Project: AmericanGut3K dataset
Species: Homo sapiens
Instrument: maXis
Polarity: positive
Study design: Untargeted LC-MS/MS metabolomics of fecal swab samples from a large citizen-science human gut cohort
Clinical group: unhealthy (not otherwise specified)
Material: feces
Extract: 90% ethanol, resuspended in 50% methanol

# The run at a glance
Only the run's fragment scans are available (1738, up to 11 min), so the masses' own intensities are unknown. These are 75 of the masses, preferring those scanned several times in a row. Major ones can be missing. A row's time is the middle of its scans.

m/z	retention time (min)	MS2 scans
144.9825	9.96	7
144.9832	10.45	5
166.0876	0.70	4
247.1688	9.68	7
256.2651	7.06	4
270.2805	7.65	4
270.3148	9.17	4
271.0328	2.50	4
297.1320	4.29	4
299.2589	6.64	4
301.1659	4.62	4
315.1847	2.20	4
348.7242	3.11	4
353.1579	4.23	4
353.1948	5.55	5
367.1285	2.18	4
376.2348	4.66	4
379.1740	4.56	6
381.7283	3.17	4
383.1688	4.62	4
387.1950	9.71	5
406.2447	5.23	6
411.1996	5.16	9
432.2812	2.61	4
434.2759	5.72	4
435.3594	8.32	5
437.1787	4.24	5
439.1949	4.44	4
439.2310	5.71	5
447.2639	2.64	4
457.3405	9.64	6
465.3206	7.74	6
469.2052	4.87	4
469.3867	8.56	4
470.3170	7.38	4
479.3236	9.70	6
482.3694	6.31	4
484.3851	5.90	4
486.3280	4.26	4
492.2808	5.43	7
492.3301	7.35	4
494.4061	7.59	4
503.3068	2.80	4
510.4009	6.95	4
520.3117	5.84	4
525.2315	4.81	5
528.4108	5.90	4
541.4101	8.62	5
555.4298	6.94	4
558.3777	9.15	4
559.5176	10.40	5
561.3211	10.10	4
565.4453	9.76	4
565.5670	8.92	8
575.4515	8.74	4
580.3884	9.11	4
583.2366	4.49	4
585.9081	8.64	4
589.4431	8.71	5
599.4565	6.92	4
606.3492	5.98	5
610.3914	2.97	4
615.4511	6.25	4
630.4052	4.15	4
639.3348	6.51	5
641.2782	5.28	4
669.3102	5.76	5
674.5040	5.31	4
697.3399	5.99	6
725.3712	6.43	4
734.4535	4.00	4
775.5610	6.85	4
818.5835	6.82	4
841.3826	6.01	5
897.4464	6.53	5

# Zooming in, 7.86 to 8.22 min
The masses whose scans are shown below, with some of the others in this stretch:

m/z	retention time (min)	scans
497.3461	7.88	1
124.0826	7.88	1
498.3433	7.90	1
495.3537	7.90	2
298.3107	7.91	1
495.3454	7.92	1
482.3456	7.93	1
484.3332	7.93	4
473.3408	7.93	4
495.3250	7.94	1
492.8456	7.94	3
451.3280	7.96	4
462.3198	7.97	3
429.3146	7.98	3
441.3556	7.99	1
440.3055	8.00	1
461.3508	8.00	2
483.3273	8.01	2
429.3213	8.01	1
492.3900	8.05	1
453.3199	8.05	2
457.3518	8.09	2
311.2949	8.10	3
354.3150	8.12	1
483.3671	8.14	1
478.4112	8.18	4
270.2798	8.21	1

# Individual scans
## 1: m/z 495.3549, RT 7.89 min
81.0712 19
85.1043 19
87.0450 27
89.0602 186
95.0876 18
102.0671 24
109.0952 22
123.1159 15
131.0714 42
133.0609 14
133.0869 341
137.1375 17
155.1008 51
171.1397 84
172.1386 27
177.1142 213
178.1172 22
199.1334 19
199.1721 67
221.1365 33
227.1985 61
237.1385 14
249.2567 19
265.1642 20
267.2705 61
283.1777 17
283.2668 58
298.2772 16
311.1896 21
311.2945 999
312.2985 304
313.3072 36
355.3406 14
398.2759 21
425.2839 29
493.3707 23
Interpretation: Tentative composition C24H52N2O6P+. This scan alone may not settle the call. Estimated probability 0.81.
Peak formulas, by exact mass: 311.2945: C20H39O2+ (C4H13N2O4P lost)

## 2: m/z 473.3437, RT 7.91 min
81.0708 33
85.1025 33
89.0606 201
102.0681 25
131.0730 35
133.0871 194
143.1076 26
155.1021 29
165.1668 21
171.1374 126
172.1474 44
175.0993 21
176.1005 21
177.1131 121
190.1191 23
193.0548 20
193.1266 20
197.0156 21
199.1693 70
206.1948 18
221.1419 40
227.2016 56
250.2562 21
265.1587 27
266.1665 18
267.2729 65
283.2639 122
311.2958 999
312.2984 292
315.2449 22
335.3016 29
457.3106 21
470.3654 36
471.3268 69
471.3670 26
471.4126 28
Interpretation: Tentative composition C26H49O7+. This scan alone may not settle the call. Estimated probability 0.72.
Possible structures for C26H48O7 [M+H]+ (probability): 2,2-dicyclohexyl-1,4,7,10,13,16,19-heptaoxacyclohenicosane, C1CCC(C2(C3CCCCC3)COCCOCCOCCOCCOCCOCCO2)CC1, p=0.27 | something else, p=0.73
Peak formulas, by exact mass: 311.2958: C20H39O2+ (C6H10O5 lost) | 283.2639: C18H35O2+ (C8H14O5 lost) | 199.1693: C12H23O2+ | 171.1374: C10H19O2+

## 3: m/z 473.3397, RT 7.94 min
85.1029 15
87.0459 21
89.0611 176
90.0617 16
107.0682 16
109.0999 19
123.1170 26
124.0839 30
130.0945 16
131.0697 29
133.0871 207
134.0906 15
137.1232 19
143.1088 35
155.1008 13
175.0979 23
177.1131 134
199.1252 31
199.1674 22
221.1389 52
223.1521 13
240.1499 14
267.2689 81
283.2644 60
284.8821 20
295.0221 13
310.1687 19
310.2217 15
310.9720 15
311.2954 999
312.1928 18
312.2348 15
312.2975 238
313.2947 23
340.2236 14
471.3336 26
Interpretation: Tentative composition C28H45N2O4+. This scan alone may not settle the call. Estimated probability 0.70.
Peak formulas, by exact mass: 311.2954: C20H39O2+ (C8H6N2O2 lost) | 267.2689: C18H35O+

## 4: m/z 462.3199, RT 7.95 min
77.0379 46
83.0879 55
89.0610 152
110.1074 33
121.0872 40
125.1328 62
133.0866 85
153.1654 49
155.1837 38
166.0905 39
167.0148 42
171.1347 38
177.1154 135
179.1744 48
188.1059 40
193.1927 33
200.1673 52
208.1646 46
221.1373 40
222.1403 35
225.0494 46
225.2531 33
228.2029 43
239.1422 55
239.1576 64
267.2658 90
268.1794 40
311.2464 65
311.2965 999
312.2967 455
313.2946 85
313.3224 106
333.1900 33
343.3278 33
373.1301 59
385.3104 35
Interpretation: Tentative composition C27H44NO5+. This scan alone may not settle the call.

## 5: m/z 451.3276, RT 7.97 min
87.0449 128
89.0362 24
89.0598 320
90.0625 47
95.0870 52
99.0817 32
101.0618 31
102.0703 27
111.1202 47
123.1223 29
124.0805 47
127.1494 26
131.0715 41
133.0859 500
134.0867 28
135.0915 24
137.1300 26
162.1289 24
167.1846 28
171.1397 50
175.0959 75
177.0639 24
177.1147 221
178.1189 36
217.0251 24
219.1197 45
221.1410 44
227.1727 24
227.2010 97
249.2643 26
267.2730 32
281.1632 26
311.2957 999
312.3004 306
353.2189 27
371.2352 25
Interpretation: Low-mass fragments fit 89.0598 C4H9O2+, 87.0449 C4H7O2+. Ranked ion formulas (unconfirmed): C23H47O8+, score 0.32.

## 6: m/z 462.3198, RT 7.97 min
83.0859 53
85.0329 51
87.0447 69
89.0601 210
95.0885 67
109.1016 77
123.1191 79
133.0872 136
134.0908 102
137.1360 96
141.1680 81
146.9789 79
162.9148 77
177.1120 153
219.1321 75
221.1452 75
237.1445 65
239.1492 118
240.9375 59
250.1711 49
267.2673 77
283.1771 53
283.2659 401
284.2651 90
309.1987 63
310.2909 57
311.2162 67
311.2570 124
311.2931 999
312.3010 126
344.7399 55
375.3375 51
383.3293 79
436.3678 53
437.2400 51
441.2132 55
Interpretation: Tentative composition C27H44NO5+. Estimated probability 0.57.
Possible structures for C27H40O5 [M+NH4]+ (probability): CC1COC2(OC3CC4C5CCC6CC(O)CCC6(C)C5CC(=O)C4(C)C3C2C)C(=O)C1, p=0.13 | Nummularogenin, CC1CCC2(OC1)OC1CC3C4CCC5CC(O)C(=O)CC5(C)C4CC(=O)C3(C)C1C2C, p=0.09 | CC1CCC2(OC1)OC1CC3C4CCC5CC(O)CCC5(C)C4C(=O)C(=O)C3(C)C1C2C, p=0.08 | CC1COC2(OC3CC4C5CC(=O)C6CC(O)CCC6(C)C5CCC4(C)C3C2C)C(=O)C1, p=0.06 | something else, p=0.64
Peak formulas, by exact mass: 311.2931: C20H39O2+ (C7H5NO3 lost) | 311.2570: C19H35O3+ (C8H9NO2 lost) | 267.2673: C18H35O+ (C9H9NO4 lost) | 109.1016: C8H13+ | 87.0447: C4H7O2+ | 83.0859: C6H11+

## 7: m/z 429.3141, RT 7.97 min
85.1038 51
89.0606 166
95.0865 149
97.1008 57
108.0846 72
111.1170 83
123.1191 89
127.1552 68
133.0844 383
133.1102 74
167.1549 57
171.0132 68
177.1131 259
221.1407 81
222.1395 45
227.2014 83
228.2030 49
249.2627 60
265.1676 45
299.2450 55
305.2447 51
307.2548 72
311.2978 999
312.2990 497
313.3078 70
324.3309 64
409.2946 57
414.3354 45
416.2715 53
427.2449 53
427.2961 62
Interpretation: Low-mass fragments fit 167.1549 C10H19N2+, 111.1170 C8H15+, 97.1008 C7H13+, 89.0606 C4H9O2+.

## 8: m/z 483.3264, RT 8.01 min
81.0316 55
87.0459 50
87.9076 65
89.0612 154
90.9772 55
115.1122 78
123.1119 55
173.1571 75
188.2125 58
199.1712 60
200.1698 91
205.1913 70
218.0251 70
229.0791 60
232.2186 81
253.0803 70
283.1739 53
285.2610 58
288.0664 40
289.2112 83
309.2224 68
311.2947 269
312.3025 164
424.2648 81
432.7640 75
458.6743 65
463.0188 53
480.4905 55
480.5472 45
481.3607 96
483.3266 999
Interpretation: Tentative composition C25H48NaO7+. This ion alone may not settle the call.

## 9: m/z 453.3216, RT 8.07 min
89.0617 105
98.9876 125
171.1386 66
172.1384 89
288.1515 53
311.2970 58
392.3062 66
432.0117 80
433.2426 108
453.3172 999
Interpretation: Tentative composition C26H45O6+. This scan alone may not settle the call.

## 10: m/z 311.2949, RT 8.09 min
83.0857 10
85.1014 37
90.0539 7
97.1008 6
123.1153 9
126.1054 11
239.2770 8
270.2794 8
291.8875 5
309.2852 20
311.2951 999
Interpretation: Tentative composition C20H39O2+. This scan alone may not settle the call.

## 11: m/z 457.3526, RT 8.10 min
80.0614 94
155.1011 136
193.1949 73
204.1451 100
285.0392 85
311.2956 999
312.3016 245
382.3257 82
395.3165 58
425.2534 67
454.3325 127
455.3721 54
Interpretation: Tentative composition C26H49O6+. This scan alone may not settle the call. Estimated probability 0.86.
Peak formulas, by exact mass: 395.3165: C24H43O4+ (C2H6O2 lost) | 311.2956: C20H39O2+ (C6H10O4 lost) | 193.1949: C14H25+

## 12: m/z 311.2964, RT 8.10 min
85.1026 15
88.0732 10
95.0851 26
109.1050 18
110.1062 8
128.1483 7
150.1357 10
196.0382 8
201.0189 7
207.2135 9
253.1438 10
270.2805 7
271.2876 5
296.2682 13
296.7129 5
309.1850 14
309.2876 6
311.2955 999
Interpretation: Tentative composition C20H39O2+. This scan alone may not settle the call.

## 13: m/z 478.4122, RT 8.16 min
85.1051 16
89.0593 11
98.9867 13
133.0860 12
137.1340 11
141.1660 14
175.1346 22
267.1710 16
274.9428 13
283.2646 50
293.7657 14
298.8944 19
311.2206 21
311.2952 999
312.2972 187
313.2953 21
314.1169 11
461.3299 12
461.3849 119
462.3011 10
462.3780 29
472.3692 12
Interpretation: Ion formula C26H56NO6+; adduct and structure open. Some main peaks are unassigned, so the spectrum may be mixed.

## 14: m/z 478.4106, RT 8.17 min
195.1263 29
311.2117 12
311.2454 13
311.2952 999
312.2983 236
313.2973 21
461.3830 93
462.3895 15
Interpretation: Ion formula C26H56NO6+; adduct and structure open. Some main peaks are unassigned, so the spectrum may be mixed.

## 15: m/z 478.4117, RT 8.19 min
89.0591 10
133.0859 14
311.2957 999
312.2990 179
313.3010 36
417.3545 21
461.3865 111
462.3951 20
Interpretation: Ion formula C26H56NO6+; adduct and structure open. Some main peaks are unassigned, so the spectrum may be mixed.

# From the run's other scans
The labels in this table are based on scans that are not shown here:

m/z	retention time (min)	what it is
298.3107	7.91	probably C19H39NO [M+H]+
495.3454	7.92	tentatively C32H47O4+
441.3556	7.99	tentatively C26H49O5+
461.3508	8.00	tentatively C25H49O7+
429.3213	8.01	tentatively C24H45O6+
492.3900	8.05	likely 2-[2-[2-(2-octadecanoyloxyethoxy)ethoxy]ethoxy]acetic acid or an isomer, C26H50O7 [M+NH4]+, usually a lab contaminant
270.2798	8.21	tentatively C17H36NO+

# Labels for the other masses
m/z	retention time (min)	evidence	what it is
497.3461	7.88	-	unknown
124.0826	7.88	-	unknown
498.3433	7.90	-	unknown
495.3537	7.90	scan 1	tentatively C24H52N2O6P+
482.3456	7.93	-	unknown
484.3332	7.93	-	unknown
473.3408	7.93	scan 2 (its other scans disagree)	tentatively C26H49O7+
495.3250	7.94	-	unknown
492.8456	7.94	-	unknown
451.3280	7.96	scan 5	unknown
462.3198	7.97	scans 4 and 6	tentatively C27H44NO5+
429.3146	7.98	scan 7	unknown
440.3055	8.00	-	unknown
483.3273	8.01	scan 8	tentatively C25H48NaO7+
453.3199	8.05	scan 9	tentatively C26H45O6+
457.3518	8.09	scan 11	tentatively C26H49O6+
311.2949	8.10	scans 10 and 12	tentatively C20H39O2+
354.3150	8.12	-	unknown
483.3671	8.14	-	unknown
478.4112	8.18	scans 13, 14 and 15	probably C26H56NO6+ (the spectrum may be mixed)